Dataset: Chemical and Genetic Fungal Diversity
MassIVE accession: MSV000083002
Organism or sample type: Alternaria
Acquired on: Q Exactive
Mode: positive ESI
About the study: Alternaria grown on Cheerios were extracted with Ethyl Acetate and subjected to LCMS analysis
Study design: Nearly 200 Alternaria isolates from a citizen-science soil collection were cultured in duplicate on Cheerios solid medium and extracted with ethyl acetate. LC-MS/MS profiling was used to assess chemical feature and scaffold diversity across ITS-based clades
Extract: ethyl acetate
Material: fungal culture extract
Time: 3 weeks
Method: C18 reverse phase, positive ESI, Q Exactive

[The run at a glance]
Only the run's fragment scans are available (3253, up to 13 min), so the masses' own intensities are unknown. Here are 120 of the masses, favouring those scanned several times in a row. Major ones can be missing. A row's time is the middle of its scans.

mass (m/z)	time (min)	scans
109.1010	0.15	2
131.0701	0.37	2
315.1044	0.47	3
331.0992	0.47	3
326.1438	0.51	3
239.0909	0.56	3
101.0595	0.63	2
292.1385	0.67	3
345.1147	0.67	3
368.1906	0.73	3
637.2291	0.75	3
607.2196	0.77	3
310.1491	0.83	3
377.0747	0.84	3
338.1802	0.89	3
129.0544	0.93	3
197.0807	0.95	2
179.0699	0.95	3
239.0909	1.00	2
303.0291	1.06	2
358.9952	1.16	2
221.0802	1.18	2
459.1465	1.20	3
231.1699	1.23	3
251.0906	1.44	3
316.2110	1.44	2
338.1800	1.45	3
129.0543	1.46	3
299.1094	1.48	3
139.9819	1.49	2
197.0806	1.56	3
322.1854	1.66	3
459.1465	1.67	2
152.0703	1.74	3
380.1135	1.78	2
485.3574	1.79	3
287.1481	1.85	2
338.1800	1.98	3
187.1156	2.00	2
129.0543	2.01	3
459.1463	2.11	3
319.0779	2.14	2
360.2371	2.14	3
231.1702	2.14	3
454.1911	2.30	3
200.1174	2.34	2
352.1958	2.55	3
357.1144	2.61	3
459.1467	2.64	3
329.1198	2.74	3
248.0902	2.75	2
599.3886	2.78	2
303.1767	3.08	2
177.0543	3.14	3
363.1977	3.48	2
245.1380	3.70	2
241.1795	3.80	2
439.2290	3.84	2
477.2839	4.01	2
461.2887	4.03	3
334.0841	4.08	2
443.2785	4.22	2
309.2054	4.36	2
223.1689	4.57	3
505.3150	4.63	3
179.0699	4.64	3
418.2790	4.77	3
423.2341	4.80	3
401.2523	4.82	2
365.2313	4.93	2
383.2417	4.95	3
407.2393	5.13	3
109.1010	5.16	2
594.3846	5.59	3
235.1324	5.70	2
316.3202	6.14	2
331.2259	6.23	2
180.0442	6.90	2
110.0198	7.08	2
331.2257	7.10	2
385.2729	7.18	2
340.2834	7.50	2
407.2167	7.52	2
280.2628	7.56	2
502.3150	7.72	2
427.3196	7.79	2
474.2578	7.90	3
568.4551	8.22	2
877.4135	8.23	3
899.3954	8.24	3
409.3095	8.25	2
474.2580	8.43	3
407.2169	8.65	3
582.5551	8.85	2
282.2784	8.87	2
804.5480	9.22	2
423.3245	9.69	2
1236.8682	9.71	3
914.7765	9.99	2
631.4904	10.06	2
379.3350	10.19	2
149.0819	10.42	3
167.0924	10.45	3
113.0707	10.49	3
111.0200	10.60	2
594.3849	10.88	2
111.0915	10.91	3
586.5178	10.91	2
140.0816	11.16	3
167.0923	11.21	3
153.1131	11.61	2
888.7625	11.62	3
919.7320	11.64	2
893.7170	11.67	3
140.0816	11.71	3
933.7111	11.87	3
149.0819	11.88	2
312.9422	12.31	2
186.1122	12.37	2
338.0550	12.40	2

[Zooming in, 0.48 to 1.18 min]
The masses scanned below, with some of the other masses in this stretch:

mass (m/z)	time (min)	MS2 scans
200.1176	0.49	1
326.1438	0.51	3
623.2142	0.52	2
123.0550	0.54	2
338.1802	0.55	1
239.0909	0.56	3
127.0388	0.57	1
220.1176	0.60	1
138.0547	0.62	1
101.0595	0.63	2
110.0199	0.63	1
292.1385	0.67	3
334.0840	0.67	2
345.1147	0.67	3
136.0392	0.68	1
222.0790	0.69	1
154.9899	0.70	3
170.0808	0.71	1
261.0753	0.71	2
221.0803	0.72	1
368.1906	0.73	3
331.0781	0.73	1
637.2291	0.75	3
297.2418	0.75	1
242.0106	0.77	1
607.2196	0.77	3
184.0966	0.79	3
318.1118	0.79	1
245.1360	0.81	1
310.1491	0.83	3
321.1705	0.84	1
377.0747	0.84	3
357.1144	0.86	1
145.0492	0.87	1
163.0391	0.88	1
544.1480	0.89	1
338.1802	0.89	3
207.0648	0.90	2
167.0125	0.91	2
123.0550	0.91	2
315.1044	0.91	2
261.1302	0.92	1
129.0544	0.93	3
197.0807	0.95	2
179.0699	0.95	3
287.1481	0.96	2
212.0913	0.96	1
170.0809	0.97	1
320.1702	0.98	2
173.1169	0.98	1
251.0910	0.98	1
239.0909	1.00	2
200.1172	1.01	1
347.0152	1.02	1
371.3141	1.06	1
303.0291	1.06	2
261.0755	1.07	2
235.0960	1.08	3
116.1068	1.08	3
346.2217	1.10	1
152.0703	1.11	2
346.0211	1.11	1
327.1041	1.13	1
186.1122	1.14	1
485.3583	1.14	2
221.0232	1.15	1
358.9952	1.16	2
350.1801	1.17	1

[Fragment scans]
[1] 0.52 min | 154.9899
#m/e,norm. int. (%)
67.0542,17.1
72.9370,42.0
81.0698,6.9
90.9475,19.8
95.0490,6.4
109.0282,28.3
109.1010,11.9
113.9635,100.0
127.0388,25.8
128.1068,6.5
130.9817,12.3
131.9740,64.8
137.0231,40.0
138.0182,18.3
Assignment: Likely iron adduct ion: FeC4H7N2O+.

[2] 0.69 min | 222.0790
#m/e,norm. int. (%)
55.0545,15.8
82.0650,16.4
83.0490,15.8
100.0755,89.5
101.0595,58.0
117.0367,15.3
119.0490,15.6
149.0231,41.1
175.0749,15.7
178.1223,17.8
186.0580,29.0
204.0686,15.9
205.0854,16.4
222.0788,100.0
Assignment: Ion C8H16NO4S+, likely [M+H]+ of C8H15NO4S; structure open. Likely class: Carboxylic acids and derivatives.
Possible structures for C8H15NO4S [M+H]+ (probability):
5-[[(1R)-1-carboxy-2-sulfanylethyl]amino]pentanoic acid, O=C(O)CCCCNC(CS)C(=O)O: 15%
other: 85%
Annotated peaks:
m/z 55.0545 C4H7+
m/z 82.0650 C5H8N+
m/z 83.0490 C5H7O+
m/z 100.0755 C5H10NO+
m/z 101.0595 C5H9O2+
m/z 117.0367 C5H9OS+
m/z 119.0490 C8H7O+
m/z 186.0580 C8H12NO2S+
m/z 204.0686 C8H14NO3S+
m/z 222.0788 precursor

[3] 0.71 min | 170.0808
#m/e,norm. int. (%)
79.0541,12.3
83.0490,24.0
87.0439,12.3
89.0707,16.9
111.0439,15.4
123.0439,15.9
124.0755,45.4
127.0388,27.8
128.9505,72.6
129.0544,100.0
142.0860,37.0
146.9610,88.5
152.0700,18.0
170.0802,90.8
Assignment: Ion formula C8H12NO3+; adduct and structure open.
Annotated peaks:
m/z 79.0541 C6H7+
m/z 83.0490 C5H7O+
m/z 87.0439 C4H7O2+
m/z 111.0439 C6H7O2+
m/z 123.0439 C7H7O2+
m/z 124.0755 C7H10NO+
m/z 127.0388 C6H7O3+
m/z 129.0544 C6H9O3+
m/z 142.0860 C7H12NO2+
m/z 152.0700 C8H10NO2+
m/z 170.0802 precursor

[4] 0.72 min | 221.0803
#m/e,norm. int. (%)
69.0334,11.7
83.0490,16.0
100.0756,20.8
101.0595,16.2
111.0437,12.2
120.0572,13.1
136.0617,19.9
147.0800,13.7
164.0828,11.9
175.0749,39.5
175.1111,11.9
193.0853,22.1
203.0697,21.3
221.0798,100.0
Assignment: Ion formula C12H13O4+; adduct and structure open.
Possible structures for C12H12O4 [M+H]+ (probability):
O=C1CCCCC(=O)Oc2ccc(cc2)O1: 5%
Brevidiolide, O=C1CC=CC=COC(=O)CC=CC=CO1: 4%
3,4,5,6-tetrahydro-1,8-benzodioxecine-2,7-dione, O=C1CCCCC(=O)Oc2ccccc2O1: 3%
other: 88%
Annotated peaks:
m/z 69.0334 C4H5O+
m/z 83.0490 C5H7O+
m/z 101.0595 C5H9O2+
m/z 111.0437 C6H7O2+
m/z 120.0572 C8H8O+•
m/z 147.0800 C10H11O+
m/z 164.0828 C10H12O2+•
m/z 175.0749 C11H11O2+
m/z 193.0853 C11H13O3+
m/z 203.0697 C12H11O3+
m/z 221.0798 precursor

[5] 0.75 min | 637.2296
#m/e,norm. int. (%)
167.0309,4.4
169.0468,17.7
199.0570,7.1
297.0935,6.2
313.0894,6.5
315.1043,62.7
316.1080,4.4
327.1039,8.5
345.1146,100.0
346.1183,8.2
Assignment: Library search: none. Tentative formulas, best first: C25H42NaO17+, score 0.83. Top candidate: [M+Na]+ of C25H42O17. Assuming C25H42NaO17+: assigned product ions: 345.1146 C13H22NaO9+, 327.1039 C13H20NaO8+, 315.1043 C12H20NaO8+, 313.0894 C12H18NaO8+, 297.0935 C12H18NaO7+, 199.0570 C7H12NaO5+, 169.0468 C6H10NaO4+, 167.0309 C6H8NaO4+.

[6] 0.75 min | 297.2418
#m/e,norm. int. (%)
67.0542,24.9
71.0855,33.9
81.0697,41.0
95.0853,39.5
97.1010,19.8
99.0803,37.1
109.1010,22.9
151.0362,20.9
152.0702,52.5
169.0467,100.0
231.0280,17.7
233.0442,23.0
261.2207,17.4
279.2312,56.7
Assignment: Ion formula C18H33O3+; adduct and structure open.
Annotated peaks:
m/z 67.0542 C5H7+
m/z 71.0855 C5H11+
m/z 81.0697 C6H9+
m/z 95.0853 C7H11+
m/z 97.1010 C7H13+
m/z 99.0803 C6H11O+
m/z 109.1010 C8H13+
m/z 261.2207 C18H29O+
m/z 279.2312 C18H31O2+

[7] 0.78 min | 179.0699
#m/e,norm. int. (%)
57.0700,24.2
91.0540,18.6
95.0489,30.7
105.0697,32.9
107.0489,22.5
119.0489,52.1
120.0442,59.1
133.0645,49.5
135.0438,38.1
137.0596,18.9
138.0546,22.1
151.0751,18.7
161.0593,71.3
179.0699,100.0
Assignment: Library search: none. No formula scored well. Neutral losses: H2O to 161.0593, CH2O2 to 133.0645, C2H4O2 to 119.0489, C2H2O3 to 105.0697. Fragments with one fitting formula: 151.0751 C9H11O2+, 138.0546 C7H8NO2+, 137.0596 C8H9O2+, 107.0489 C7H7O+, 105.0697 C8H9+, 95.0489 C6H7O+, 91.0540 C7H7+, 57.0700 C4H9+. Often a marker: 91.0540 (benzyl or tropylium); isomers are possible.

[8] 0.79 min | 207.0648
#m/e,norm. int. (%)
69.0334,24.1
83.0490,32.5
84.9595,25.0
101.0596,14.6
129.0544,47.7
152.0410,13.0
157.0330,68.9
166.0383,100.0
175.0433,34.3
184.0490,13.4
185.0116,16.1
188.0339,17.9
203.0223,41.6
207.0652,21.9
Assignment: Tentative composition C11H11O4+. This spectrum alone may not be enough to confirm it. Some main peaks are unassigned, so the spectrum may be mixed.

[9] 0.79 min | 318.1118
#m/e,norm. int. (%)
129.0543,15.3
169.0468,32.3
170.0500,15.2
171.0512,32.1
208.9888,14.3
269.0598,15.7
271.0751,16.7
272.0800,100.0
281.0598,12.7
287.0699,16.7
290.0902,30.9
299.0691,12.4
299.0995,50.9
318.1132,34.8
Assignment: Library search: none. No formula scored well. Neutral losses: CH5N to 287.0699. Fragments with one fitting formula: 129.0543 C6H9O3+.

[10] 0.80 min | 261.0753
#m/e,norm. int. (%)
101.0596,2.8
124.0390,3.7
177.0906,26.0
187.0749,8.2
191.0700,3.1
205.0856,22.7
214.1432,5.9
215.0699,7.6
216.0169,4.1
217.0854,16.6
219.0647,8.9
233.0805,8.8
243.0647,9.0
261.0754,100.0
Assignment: Ion formula C14H13O5+; adduct and structure open.
Annotated peaks:
m/z 177.0906 C11H13O2+
m/z 187.0749 C12H11O2+
m/z 191.0700 C11H11O3+
m/z 205.0856 C12H13O3+
m/z 215.0699 C13H11O3+
m/z 217.0854 C13H13O3+
m/z 219.0647 C12H11O4+
m/z 233.0805 C13H13O4+
m/z 243.0647 C14H11O4+
m/z 261.0754 precursor

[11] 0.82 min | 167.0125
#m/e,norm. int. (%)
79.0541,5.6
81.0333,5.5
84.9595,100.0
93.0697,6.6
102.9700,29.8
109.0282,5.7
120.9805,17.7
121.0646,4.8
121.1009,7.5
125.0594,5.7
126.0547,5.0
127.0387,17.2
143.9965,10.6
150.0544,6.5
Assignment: Likely calcium adduct ion: CaC5H7N2O2+.

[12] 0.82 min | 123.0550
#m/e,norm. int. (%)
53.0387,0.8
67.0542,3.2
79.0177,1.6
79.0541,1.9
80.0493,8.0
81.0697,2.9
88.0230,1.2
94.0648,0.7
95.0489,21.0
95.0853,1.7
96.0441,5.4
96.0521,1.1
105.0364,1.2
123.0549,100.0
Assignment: Ion formula C6H7N2O+; adduct and structure open.

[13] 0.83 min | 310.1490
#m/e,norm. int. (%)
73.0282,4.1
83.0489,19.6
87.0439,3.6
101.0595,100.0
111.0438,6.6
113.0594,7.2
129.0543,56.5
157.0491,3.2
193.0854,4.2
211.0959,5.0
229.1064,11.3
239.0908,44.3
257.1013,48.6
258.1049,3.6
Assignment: Ion C12H24NO8+, likely [M+NH4]+ of C12H20O8; structure open.
Annotated peaks:
m/z 73.0282 C3H5O2+
m/z 83.0489 C5H7O+
m/z 101.0595 C5H9O2+
m/z 111.0438 C6H7O2+
m/z 113.0594 C6H9O2+
m/z 129.0543 C6H9O3+
m/z 193.0854 C11H13O3+
m/z 211.0959 C11H15O4+
m/z 229.1064 C11H17O5+
m/z 239.0908 C12H15O5+
m/z 257.1013 C12H17O6+

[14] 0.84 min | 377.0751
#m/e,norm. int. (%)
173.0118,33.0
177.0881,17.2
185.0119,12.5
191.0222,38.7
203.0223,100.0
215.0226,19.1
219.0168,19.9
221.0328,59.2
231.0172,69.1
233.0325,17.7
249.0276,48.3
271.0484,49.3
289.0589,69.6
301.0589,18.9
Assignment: Reads as metal adduct ion.

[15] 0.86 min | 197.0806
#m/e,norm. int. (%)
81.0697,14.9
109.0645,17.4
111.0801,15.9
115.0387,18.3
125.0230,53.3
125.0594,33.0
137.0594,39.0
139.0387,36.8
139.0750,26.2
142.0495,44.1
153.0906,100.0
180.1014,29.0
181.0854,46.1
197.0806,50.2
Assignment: Ion formula C10H13O4+; adduct and structure open.
Annotated peaks:
m/z 81.0697 C6H9+
m/z 109.0645 C7H9O+
m/z 111.0801 C7H11O+
m/z 115.0387 C5H7O3+
m/z 125.0230 C6H5O3+
m/z 125.0594 C7H9O2+
m/z 137.0594 C8H9O2+
m/z 139.0387 C7H7O3+
m/z 139.0750 C8H11O2+
m/z 153.0906 C9H13O2+
m/z 197.0806 precursor

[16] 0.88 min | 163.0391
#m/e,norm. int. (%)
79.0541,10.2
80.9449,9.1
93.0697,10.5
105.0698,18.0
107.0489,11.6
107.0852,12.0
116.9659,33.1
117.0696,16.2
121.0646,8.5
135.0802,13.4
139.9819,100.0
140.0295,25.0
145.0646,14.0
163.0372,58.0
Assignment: Tentative composition C9H7O3+. Possibly formed in the source. Some main peaks are unassigned, so the spectrum may be mixed.

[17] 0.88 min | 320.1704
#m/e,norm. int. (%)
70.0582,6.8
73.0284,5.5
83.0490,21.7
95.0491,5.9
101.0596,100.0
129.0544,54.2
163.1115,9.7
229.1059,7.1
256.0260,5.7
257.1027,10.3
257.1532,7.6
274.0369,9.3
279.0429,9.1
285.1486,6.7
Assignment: Tentative composition C14H26NO7+. This scan alone may not settle the call.
Annotated peaks:
m/z 73.0284 C3H5O2+
m/z 83.0490 C5H7O+
m/z 95.0491 C6H7O+
m/z 101.0596 C5H9O2+
m/z 129.0544 C6H9O3+
m/z 163.1115 C11H15O+
m/z 229.1059 C11H17O5+

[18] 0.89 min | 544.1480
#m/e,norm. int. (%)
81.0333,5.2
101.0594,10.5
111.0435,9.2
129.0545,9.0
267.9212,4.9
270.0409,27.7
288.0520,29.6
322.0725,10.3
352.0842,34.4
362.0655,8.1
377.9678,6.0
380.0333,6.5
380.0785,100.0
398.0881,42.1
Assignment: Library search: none. No formula scored well. Fragments with one fitting formula: 129.0545 C6H9O3+, 111.0435 C6H7O2+, 101.0594 C5H9O2+, 81.0333 C5H5O+.

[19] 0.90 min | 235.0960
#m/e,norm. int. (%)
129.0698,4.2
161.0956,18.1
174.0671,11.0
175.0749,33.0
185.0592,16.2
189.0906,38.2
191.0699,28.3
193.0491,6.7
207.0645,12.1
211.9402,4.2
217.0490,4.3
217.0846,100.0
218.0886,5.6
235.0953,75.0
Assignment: Ion C13H15O4+, likely [M+H]+ of C13H14O4; structure open.
Annotated peaks:
m/z 129.0698 C10H9+
m/z 161.0956 C11H13O+
m/z 174.0671 C11H10O2+•
m/z 175.0749 C11H11O2+
m/z 185.0592 C12H9O2+
m/z 189.0906 C12H13O2+
m/z 191.0699 C11H11O3+
m/z 193.0491 C10H9O4+
m/z 207.0645 C11H11O4+
m/z 217.0846 C13H13O3+
m/z 235.0953 precursor

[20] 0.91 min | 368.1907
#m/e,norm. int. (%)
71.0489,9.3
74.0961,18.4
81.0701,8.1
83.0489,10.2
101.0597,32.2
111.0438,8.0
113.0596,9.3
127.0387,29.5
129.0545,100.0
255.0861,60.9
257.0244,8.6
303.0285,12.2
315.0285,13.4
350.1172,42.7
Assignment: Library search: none. No formula scored well. Fragments with one fitting formula: 129.0545 C6H9O3+, 127.0387 C6H7O3+, 113.0596 C6H9O2+, 111.0438 C6H7O2+, 101.0597 C5H9O2+, 83.0489 C5H7O+, 81.0701 C6H9+, 74.0961 C4H12N+, 71.0489 C4H7O+.

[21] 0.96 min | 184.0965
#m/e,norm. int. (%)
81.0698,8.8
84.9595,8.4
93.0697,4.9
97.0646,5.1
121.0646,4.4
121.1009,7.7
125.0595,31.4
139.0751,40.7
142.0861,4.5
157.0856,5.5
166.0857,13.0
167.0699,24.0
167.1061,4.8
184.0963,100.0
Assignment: Ion C9H14NO3+, likely [M+H]+ of C9H13NO3; structure open.
Possible structures for C9H13NO3 [M+H]+ (probability):
3-Aipta, CC(=O)C1=C(O)C(C(C)C)NC1=O: 20%
other: 80%
Annotated peaks:
m/z 81.0698 C6H9+
m/z 93.0697 C7H9+
m/z 97.0646 C6H9O+
m/z 121.0646 C8H9O+
m/z 125.0595 C7H9O2+
m/z 139.0751 C8H11O2+
m/z 142.0861 C7H12NO2+
m/z 157.0856 C8H13O3+
m/z 166.0857 C9H12NO2+
m/z 167.0699 C9H11O3+
m/z 184.0963 precursor

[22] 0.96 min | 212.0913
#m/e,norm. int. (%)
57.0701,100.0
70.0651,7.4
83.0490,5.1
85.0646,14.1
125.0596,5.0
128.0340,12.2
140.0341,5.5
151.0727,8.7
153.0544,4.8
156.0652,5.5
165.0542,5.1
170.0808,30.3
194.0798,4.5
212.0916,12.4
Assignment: Ion formula C10H14NO4+; adduct and structure open.
Annotated peaks:
m/z 57.0701 C4H9+
m/z 70.0651 C4H8N+
m/z 83.0490 C5H7O+
m/z 85.0646 C5H9O+
m/z 125.0596 C7H9O2+
m/z 128.0340 C5H6NO3+
m/z 140.0341 C6H6NO3+
m/z 153.0544 C8H9O3+
m/z 156.0652 C7H10NO3+
m/z 165.0542 C9H9O3+
m/z 170.0808 C8H12NO3+
m/z 194.0798 C10H12NO3+
m/z 212.0916 precursor

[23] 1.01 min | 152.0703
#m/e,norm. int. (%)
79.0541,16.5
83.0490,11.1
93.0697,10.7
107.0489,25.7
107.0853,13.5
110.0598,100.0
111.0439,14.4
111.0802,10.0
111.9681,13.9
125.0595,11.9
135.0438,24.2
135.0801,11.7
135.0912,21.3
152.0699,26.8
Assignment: Ion formula C8H10NO2+; adduct and structure open.
Annotated peaks:
m/z 79.0541 C6H7+
m/z 83.0490 C5H7O+
m/z 93.0697 C7H9+
m/z 107.0489 C7H7O+
m/z 110.0598 C6H8NO+
m/z 111.0439 C6H7O2+
m/z 125.0595 C7H9O2+
m/z 135.0438 C8H7O2+
m/z 152.0699 precursor

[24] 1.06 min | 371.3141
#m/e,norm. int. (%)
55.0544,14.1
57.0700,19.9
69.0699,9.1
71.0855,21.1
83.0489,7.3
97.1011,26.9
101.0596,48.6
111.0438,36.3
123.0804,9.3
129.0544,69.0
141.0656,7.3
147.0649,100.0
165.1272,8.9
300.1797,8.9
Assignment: Formula C22H42O4, ion [M+H]+. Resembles Di(2-ethylhexyl) adipate (CCCCC(CC)COC(=O)CCCCC(=O)OCC(CC)CCCC) but not peak for peak; possibly an isomer. Class: Lipids and lipid-like molecules / Fatty Acyls.
Annotated peaks:
m/z 55.0544 C4H7+
m/z 57.0700 C4H9+
m/z 69.0699 C5H9+
m/z 71.0855 C5H11+
m/z 101.0596 C5H9O2+
m/z 111.0438 C6H7O2+
m/z 129.0544 C6H9O3+
m/z 147.0649 C6H11O4+

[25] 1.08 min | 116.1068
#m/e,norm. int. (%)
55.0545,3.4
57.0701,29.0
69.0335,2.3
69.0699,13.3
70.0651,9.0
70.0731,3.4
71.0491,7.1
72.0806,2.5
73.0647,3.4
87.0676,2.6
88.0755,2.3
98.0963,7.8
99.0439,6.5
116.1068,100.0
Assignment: Ion formula C6H14NO+; adduct and structure open.
Annotated peaks:
m/z 55.0545 C4H7+
m/z 57.0701 C4H9+
m/z 69.0699 C5H9+
m/z 70.0651 C4H8N+
m/z 71.0491 C4H7O+
m/z 72.0806 C4H10N+
m/z 73.0647 C4H9O+
m/z 88.0755 C4H10NO+
m/z 98.0963 C6H12N+
m/z 116.1068 precursor

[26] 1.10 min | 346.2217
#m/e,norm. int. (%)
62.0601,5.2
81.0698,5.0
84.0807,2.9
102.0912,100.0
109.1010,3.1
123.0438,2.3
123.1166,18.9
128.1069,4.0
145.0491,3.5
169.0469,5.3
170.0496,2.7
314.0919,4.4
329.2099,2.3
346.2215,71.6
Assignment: Ion C17H32NO6+, likely [M+H]+ of C17H31NO6; structure open.
Possible structures for C17H31NO6 [M+H]+ (probability):
CC1(C)CC(OC(=O)CCC(=O)OCCO)CC(C)(C)N1CCO (in silico): 16%
CC1(C)CC(OCCOC(=O)CCC(=O)O)CC(C)(C)N1CCO (in silico): 5%
other: 79%
Annotated peaks:
m/z 62.0601 C2H8NO+
m/z 81.0698 C6H9+
m/z 102.0912 C5H12NO+
m/z 123.1166 C9H15+
m/z 346.2215 precursor

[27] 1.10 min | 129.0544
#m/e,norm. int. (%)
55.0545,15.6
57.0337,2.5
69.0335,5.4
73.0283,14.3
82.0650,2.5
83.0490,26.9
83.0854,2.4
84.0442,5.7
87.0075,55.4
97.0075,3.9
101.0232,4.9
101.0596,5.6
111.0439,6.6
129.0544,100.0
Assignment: Ion formula C6H9O3+; adduct and structure open.
Annotated peaks:
m/z 55.0545 C4H7+
m/z 57.0337 C3H5O+
m/z 69.0335 C4H5O+
m/z 73.0283 C3H5O2+
m/z 83.0490 C5H7O+
m/z 87.0075 C3H3O3+
m/z 101.0232 C4H5O3+
m/z 101.0596 C5H9O2+
m/z 111.0439 C6H7O2+
m/z 129.0544 precursor

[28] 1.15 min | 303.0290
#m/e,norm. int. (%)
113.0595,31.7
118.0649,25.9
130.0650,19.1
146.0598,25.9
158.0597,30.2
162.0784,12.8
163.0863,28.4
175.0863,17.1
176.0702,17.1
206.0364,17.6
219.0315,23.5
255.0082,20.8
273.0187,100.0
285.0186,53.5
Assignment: Ion C12H13Cl2N2O3+, likely [M+H]+ of C12H12Cl2N2O3; structure open.
Annotated peaks:
m/z 113.0595 C6H9O2+
m/z 118.0649 C8H8N+
m/z 130.0650 C9H8N+
m/z 146.0598 C9H8NO+
m/z 158.0597 C10H8NO+
m/z 162.0784 C9H10N2O+•
m/z 163.0863 C9H11N2O+
m/z 175.0863 C10H11N2O+
m/z 176.0702 C10H10NO2+
m/z 206.0364 C11H9ClNO+
m/z 219.0315 C11H8ClN2O+
m/z 255.0082 C11H9Cl2N2O+
m/z 273.0187 C11H11Cl2N2O2+
m/z 285.0186 C12H11Cl2N2O2+

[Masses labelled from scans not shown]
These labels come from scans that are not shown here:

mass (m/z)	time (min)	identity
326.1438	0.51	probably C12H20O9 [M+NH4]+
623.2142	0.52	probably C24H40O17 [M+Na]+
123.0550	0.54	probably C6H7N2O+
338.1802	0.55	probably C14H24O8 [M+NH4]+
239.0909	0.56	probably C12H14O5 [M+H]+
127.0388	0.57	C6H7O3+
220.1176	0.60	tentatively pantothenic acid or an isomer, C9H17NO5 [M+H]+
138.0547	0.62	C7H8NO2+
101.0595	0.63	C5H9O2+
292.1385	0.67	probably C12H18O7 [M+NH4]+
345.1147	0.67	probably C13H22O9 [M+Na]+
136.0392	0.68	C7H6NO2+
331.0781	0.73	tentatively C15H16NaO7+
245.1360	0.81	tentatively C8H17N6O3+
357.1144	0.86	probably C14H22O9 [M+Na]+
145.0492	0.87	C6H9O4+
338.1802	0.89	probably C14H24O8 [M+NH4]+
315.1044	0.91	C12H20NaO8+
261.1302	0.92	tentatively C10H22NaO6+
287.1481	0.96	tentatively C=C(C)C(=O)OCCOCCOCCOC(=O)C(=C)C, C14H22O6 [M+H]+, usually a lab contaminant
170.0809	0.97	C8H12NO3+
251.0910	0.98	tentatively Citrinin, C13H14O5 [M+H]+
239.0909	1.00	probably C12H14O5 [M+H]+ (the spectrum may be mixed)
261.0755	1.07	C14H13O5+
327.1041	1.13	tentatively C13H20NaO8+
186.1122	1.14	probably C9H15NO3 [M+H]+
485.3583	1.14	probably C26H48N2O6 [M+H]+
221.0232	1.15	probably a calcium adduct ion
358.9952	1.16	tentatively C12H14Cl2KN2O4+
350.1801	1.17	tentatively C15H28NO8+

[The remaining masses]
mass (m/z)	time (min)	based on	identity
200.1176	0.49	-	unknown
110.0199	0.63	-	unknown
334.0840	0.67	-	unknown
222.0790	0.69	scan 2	probably C8H15NO4S [M+H]+
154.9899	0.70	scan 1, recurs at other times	probably an iron adduct ion (perhaps background, or a peak's tail)
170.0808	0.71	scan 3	C8H12NO3+
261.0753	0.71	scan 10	C14H13O5+
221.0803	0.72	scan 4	C12H13O4+
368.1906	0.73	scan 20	unknown
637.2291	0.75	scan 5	unknown
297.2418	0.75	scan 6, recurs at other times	C18H33O3+ (perhaps background, or a peak's tail)
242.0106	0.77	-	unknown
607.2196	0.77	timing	probably [2M+Na]+ of the molecule that gives 310.1491 (C12H20O8)
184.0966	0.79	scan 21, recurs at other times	probably C9H13NO3 [M+H]+ (perhaps background, or a peak's tail)
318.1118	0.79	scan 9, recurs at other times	unknown (perhaps background, or a peak's tail)
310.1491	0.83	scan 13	probably C12H20O8 [M+NH4]+
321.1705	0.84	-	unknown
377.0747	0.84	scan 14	probably a metal adduct ion
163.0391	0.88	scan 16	tentatively C9H7O3+ (the spectrum may be mixed)
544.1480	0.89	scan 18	unknown
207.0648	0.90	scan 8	tentatively C11H11O4+ (the spectrum may be mixed)
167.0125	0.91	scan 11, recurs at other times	probably a calcium adduct ion (perhaps background, or a peak's tail)
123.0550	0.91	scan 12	probably C6H7N2O+
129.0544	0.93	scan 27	C6H9O3+
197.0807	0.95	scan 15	C10H13O4+
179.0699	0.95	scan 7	unknown
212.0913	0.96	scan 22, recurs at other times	C10H14NO4+ (perhaps background, or a peak's tail)
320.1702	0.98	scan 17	tentatively C14H26NO7+
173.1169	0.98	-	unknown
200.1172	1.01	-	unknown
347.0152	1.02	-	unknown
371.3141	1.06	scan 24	tentatively Di(2-ethylhexyl) adipate or an isomer, C22H42O4 [M+H]+, usually a lab contaminant
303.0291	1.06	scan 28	probably C12H12Cl2N2O3 [M+H]+
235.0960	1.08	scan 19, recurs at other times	probably C13H14O4 [M+H]+ (perhaps background, or a peak's tail)
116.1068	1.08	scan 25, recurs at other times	C6H14NO+ (perhaps background, or a peak's tail)
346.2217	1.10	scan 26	probably C17H31NO6 [M+H]+
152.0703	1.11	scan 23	C8H10NO2+
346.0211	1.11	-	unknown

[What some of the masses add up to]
- At 0.83 min, 2 masses probably come from one molecule, C12H20O8: 310.1491 [M+NH4]+ and 607.2196 [2M+Na]+.